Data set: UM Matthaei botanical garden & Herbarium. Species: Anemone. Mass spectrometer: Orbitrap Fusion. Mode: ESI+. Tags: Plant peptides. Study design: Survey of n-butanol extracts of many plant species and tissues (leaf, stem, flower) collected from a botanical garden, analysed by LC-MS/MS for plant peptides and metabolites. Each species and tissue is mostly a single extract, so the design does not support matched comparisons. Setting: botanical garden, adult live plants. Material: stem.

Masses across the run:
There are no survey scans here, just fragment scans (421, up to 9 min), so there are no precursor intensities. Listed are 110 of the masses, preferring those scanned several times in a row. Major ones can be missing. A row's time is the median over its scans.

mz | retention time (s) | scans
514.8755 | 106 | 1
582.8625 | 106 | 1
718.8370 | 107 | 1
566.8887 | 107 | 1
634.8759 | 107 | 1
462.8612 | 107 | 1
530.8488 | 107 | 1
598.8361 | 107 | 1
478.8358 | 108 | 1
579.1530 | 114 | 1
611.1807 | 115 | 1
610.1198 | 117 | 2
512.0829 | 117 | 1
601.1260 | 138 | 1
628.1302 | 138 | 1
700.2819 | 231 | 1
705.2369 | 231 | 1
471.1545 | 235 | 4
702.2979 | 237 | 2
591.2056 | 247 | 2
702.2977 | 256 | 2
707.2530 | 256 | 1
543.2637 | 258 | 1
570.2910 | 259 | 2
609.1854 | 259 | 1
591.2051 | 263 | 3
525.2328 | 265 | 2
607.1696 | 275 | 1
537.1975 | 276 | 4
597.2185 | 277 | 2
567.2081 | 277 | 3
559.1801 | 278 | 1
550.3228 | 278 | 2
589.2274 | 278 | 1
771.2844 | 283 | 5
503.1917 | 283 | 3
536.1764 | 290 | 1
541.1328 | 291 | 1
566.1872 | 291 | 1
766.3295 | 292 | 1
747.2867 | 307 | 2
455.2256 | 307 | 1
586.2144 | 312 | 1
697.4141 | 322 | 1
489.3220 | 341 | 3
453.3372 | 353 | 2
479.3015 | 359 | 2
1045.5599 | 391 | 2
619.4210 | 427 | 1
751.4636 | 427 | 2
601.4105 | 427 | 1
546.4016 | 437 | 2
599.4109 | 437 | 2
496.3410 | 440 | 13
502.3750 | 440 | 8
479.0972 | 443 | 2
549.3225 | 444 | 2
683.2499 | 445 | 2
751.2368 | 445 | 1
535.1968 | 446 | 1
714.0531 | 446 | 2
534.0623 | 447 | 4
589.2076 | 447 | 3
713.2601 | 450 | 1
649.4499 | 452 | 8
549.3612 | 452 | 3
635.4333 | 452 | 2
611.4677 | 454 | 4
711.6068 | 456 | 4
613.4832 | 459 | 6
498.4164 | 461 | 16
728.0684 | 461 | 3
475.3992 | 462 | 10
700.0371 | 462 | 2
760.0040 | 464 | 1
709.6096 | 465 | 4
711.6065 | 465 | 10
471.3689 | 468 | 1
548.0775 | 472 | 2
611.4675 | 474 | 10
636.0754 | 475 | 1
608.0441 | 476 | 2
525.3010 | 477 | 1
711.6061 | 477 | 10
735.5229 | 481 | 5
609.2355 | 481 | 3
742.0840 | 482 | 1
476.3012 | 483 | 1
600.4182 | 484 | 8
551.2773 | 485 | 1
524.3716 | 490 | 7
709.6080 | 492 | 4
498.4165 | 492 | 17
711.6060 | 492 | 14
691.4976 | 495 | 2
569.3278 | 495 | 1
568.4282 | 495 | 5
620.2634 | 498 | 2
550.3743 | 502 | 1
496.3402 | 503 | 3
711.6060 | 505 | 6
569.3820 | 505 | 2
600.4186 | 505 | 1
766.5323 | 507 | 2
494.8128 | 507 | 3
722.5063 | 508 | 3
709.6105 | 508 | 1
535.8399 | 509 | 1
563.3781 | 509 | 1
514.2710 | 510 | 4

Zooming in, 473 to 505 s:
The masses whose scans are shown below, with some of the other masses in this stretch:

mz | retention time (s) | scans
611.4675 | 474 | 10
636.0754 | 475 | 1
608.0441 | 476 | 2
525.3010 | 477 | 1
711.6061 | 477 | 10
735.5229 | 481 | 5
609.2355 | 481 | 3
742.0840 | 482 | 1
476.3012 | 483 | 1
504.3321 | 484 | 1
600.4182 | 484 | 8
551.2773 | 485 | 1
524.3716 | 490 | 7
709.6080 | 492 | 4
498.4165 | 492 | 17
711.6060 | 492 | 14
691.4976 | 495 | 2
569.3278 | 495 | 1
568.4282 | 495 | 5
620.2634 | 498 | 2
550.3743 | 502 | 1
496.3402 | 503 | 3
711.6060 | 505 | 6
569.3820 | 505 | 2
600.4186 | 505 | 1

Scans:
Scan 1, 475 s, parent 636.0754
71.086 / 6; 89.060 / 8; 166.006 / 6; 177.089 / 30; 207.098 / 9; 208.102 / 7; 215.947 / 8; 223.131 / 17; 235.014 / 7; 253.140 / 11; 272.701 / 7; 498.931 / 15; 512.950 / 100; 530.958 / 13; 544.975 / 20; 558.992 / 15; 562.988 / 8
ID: Fragments with one fitting formula: 89.060 C4H9O2+, 71.086 C5H11+.

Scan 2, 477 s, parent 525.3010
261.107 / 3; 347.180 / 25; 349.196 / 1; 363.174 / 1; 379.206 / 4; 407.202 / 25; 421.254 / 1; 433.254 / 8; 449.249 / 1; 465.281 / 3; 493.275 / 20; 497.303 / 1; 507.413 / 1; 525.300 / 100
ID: Neutral losses: CH4O to 493.275, C2H4O2 to 465.281. Formula candidates: C35H41O4+, score 0.56. Assuming C35H41O4+: fragment formulas: 493.275 C34H37O3+, 407.202 C29H27O2+, 347.180 C27H23+.

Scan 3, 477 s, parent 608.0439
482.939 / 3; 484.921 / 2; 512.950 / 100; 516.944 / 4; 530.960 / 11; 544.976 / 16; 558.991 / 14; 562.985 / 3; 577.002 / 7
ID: Likely inorganic or metal-containing ion. (p = 0.80)

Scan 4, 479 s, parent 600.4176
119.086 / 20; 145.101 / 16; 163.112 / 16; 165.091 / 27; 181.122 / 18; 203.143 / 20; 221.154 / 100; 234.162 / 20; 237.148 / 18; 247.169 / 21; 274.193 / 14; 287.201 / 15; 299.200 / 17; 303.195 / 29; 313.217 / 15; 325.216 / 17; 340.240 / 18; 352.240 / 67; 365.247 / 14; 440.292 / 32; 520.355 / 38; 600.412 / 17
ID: Fragments with one fitting formula: 163.112 C11H15O+, 145.101 C11H13+, 119.086 C9H11+. Formula candidates: C36H59NO4P+, score 0.23.

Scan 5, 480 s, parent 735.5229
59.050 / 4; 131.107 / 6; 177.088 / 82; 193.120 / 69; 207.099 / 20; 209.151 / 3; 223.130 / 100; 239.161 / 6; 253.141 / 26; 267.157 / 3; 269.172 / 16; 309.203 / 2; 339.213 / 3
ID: Fragments with one fitting formula: 131.107 C7H15O2+. Formula candidates: C37H76NaO12+, score 0.25.

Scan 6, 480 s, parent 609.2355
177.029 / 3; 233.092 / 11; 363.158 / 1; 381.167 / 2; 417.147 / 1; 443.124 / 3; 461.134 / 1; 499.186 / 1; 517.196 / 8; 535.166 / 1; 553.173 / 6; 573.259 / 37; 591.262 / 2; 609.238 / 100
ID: Neutral losses: HCl to 573.259, C4H8 to 553.173.

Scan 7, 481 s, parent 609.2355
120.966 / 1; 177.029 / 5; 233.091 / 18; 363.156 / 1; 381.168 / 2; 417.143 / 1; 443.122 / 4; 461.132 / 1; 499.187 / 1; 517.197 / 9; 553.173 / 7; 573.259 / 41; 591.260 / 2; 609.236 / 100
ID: Assigned product ions: 573.259 C32H32F3N6O+, 553.173 C28H25ClF3N6O+, 443.122 C21H18ClF2N6O+, 381.168 C16H25ClF3N4O+. Best formula C32H32ClF3N6O as [M+H]+; not identified further.

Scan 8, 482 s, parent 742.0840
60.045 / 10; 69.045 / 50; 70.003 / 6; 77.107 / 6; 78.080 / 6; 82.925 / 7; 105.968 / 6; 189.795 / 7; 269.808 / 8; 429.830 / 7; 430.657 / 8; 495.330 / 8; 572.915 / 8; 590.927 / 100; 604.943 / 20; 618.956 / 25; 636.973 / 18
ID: Fragments with one fitting formula: 69.045 C3H5N2+, 60.045 C2H6NO+.

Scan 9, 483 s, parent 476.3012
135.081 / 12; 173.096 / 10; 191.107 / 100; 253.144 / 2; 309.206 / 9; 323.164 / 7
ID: Assigned ions: 309.206 C18H29O4+, 191.107 C12H15O2+, 173.096 C12H13O+, 135.081 C9H11O+. [M+NH4]+ of C27H38O6, probably CCCCOCCOCC(O)COc1ccc(C(C)(C)c2ccc(OCC3CO3)cc2)cc1. (p = 0.78). Likely class: Benzene and substituted derivatives.
Structure candidates for C27H38O6 [M+NH4]+, most likely first:
  CCCCOCCOCC(O)COc1ccc(C(C)(C)c2ccc(OCC3CO3)cc2)cc1, p=78%
  none of these, p=22%

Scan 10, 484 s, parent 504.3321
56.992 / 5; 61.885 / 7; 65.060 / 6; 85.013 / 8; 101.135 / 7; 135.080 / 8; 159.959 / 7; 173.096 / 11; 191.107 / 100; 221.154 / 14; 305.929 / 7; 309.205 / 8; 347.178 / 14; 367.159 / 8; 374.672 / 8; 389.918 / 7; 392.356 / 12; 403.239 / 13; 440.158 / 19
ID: Peaks explained: 221.154 C14H21O2+, 191.107 C12H15O2+, 173.096 C12H13O+, 135.080 C9H11O+. Tentative composition C29H46NO6+. (p = 0.74).
Structure candidates for C29H42O6 [M+NH4]+, most likely first:
  Camphoratin C, C=C(CCC(C)C1CCC2C3=C(C(=O)CC21C)C1(C)CCC(O)C(C)(O)C1CC3=O)C(C)C(=O)O, p=10%
  C=C(CCC(C)C1CCC2C3=C(C(=O)CC21C)C1(C)CCC(=O)C(C)(O)C1CC3O)C(C)C(=O)O, p=9%
  none of these, p=81%

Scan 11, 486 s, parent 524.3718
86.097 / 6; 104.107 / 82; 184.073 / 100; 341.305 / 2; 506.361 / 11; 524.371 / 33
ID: Fragment formulas: 506.361 C26H53NO6P+, 184.073 C5H15NO4P+, 104.107 C5H14NO+, 86.097 C5H12N+. lysophosphatidylcholine; LPC 18:0; C26H54NO7P; [M+H]+.

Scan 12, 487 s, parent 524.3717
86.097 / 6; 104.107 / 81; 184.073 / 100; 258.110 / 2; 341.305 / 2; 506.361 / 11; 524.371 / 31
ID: Assigned ions: 506.361 C26H53NO6P+, 184.073 C5H15NO4P+, 104.107 C5H14NO+, 86.097 C5H12N+. [M+H]+ of LPC 18:0, C26H54NO7P (rule-based lipid annotation).

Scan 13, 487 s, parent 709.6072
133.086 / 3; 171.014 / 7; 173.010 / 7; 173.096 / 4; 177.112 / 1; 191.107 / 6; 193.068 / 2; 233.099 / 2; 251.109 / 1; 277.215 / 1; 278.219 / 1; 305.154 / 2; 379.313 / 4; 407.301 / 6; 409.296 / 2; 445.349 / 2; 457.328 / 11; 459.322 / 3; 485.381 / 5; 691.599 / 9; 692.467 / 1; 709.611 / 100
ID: Neutral losses: H2O to 691.599. Fragments with one fitting formula: 133.086 C6H13O3+. Possible markers: 133.086 (polyethylene glycol unit).

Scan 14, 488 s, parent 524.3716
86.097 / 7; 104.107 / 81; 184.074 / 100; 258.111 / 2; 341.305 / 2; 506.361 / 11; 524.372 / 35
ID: Lipid: LPC 18:0 (C26H54NO7P, [M+H]+). The spectrum gives chain length, not branching or attachment site.

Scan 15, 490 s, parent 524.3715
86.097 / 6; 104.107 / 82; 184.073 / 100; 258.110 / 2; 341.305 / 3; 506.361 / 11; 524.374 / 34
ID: Fragments: 506.361 C26H53NO6P+, 184.073 C5H15NO4P+, 104.107 C5H14NO+. lysophosphatidylcholine; LPC 18:0; C26H54NO7P; [M+H]+.

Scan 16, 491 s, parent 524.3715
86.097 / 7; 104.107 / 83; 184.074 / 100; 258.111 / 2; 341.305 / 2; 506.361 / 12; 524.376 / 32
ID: Assigned ions: 184.074 C5H15NO4P+, 104.107 C5H14NO+. [M+H]+ of LPC 18:0, C26H54NO7P (rule-based lipid annotation).

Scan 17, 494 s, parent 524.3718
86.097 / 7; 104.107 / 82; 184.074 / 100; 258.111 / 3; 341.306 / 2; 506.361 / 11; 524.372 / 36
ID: Assigned ions: 506.361 C26H53NO6P+, 184.074 C5H15NO4P+, 104.107 C5H14NO+, 86.097 C5H12N+. Level 3: LPC 18:0 | C26H54NO7P | [M+H]+. Branching and the place of the chain on the backbone are not determined.

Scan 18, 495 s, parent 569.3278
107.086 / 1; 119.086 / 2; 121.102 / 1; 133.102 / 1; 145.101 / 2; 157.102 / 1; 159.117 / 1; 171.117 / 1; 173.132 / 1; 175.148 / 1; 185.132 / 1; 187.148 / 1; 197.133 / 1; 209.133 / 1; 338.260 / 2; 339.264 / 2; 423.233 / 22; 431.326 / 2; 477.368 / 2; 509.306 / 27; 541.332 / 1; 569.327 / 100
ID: Neutral losses: C2H4O2 to 509.306. Fragments with one fitting formula: 145.101 C11H13+, 133.102 C10H13+, 119.086 C9H11+. Formula candidates: C25H49N2O12+, score 0.21.

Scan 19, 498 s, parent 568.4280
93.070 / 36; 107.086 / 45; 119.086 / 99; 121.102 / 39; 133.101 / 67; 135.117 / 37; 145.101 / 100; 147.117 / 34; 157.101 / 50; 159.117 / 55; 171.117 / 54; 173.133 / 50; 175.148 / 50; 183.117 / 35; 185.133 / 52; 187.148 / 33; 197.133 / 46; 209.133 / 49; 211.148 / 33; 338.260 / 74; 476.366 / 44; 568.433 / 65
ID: Fragments with one fitting formula: 171.117 C13H15+, 159.117 C12H15+, 145.101 C11H13+, 133.101 C10H13+, 119.086 C9H11+. Formula candidates: C36H59NO2P+, score 0.13.

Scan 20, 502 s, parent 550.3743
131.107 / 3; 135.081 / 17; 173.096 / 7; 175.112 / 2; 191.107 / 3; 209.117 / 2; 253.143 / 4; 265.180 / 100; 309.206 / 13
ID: Fragment formulas: 309.206 C18H29O4+, 265.180 C16H25O3+, 173.096 C12H13O+, 135.081 C9H11O+. Tentatively CCCCOCCOCC(O)COc1ccc(C(C)(C)c2ccc(OCC(O)COCCCC)cc2)cc1 (C31H48O7, [M+NH4]+). (p = 0.65). Likely class: Benzene and substituted derivatives.
Structure candidates for C31H48O7 [M+NH4]+, most likely first:
  CCCCOCCOCC(O)COc1ccc(C(C)(C)c2ccc(OCC(O)COCCCC)cc2)cc1, p=65%
  CC(C)COCCOCC(O)COc1ccc(C(C)(C)c2ccc(OCC(O)COCC(C)C)cc2)cc1 (in silico), p=3%
  none of these, p=32%

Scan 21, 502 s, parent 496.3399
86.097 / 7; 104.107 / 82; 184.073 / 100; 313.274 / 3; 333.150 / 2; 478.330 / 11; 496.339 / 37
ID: Peaks explained: 478.330 C24H49NO6P+, 184.073 C5H15NO4P+, 104.107 C5H14NO+. [M+H]+ of LPC 16:0, C24H50NO7P (rule-based lipid annotation).

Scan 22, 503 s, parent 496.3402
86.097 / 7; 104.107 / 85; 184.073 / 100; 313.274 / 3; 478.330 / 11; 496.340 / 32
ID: Fragments: 478.330 C24H49NO6P+, 184.073 C5H15NO4P+, 104.107 C5H14NO+. Lipid: LPC 16:0 (C24H50NO7P, [M+H]+).

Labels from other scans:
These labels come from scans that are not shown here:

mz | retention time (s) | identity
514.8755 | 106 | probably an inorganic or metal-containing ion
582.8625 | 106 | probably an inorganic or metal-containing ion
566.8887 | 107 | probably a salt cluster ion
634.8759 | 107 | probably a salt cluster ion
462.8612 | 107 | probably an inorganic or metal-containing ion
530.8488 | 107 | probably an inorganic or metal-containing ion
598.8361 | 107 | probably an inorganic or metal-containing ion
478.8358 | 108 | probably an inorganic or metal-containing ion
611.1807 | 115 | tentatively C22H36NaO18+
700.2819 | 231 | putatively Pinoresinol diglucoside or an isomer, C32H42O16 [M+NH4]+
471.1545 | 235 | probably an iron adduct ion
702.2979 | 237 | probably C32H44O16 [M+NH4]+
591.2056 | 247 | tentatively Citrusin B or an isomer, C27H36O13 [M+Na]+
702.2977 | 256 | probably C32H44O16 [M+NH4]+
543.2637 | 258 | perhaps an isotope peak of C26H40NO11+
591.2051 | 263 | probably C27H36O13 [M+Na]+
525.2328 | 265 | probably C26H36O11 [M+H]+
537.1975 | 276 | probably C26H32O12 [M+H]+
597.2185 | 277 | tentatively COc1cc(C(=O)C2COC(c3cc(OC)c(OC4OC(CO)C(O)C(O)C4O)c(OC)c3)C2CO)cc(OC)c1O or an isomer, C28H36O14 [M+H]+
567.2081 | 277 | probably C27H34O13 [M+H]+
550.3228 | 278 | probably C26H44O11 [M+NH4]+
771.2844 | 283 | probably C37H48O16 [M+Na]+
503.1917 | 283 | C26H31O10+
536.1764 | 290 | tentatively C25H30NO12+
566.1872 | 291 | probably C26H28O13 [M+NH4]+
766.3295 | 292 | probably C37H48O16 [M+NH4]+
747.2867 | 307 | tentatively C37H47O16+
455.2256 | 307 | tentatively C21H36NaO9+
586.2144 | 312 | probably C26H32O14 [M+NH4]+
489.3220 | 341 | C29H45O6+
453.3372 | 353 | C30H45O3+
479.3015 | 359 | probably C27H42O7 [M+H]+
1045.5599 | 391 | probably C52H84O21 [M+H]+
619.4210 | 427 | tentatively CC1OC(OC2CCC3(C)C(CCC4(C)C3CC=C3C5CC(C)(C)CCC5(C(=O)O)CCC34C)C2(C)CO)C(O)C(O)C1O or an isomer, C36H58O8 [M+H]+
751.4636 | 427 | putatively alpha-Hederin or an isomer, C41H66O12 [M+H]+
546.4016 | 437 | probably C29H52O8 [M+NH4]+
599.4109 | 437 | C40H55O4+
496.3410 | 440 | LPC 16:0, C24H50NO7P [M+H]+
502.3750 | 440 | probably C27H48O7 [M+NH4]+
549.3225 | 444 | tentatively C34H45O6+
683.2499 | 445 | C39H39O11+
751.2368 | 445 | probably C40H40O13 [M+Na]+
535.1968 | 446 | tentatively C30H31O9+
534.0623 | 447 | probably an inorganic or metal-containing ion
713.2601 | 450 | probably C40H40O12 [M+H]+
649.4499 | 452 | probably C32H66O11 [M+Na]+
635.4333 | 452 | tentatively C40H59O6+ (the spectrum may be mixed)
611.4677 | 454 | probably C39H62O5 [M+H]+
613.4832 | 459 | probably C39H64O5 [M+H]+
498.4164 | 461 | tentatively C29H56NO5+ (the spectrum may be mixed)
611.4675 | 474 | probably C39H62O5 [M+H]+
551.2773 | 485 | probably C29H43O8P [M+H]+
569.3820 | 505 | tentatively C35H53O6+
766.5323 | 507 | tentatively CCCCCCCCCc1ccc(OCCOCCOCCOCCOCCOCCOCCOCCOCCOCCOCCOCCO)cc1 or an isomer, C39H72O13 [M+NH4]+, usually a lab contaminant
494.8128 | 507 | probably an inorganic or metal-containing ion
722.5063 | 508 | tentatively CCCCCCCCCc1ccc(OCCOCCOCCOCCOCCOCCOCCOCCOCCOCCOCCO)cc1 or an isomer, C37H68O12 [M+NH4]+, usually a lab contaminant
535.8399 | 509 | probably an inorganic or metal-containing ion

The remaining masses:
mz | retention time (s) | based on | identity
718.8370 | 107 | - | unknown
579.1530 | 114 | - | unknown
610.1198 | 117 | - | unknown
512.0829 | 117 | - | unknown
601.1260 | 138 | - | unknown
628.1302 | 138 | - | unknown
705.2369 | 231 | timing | probably [M+Na]+ of the molecule that gives 700.2819 (putatively Pinoresinol diglucoside or an isomer)
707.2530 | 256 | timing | probably [M+Na]+ of the molecule that gives 702.2977 (C32H44O16)
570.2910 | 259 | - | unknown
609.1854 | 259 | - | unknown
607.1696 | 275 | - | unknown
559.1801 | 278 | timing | probably [M+Na]+ of the molecule that gives 537.1975 (C26H32O12)
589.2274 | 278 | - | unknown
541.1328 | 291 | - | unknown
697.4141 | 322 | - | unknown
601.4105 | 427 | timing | probably [M+H-H2O]+ of the molecule that gives 619.4210 (C36H58O8)
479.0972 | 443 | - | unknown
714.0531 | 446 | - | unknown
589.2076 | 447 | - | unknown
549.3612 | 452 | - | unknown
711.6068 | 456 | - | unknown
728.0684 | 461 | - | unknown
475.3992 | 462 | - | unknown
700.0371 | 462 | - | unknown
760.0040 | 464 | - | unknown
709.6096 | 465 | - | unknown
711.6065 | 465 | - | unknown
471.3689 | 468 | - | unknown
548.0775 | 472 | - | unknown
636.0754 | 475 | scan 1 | unknown
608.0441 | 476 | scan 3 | probably an inorganic or metal-containing ion
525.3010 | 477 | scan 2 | unknown
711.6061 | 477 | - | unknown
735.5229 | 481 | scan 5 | unknown
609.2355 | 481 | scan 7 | probably C32H32ClF3N6O [M+H]+
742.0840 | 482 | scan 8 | unknown
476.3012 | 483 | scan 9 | likely CCCCOCCOCC(O)COc1ccc(C(C)(C)c2ccc(OCC3CO3)cc2)cc1, C27H38O6 [M+NH4]+, usually a lab contaminant
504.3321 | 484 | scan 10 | tentatively C29H46NO6+
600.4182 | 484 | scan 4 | unknown
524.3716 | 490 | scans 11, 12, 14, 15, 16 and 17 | LPC 18:0, C26H54NO7P [M+H]+
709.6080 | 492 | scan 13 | unknown
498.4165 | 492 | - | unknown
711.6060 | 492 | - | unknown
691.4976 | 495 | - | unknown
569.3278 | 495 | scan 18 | unknown
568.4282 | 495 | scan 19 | unknown
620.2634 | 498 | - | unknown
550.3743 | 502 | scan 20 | tentatively CCCCOCCOCC(O)COc1ccc(C(C)(C)c2ccc(OCC(O)COCCCC)cc2)cc1, C31H48O7 [M+NH4]+, usually a lab contaminant
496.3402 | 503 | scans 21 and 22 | LPC 16:0, C24H50NO7P [M+H]+
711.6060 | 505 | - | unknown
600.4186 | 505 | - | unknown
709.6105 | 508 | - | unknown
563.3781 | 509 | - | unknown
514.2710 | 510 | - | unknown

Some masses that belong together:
- At 231 s, 2 masses probably come from one molecule, putatively Pinoresinol diglucoside or an isomer (C32H42O16): 700.2819 [M+NH4]+ and 705.2369 [M+Na]+.
- At 256 s, 2 masses probably come from one molecule, C32H44O16: 702.2977 [M+NH4]+ and 707.2530 [M+Na]+.
- At 276 s, 2 masses probably come from one molecule, C26H32O12: 537.1975 [M+H]+ and 559.1801 [M+Na]+.
- At 427 s, 2 masses probably come from one molecule, tentatively CC1OC(OC2CCC3(C)C(CCC4(C)C3CC=C3C5CC(C)(C)CCC5(C(=O)O)CCC34C)C2(C)CO)C(O)C(O)C1O or an isomer (C36H58O8): 619.4210 [M+H]+ and 601.4105 [M+H-H2O]+.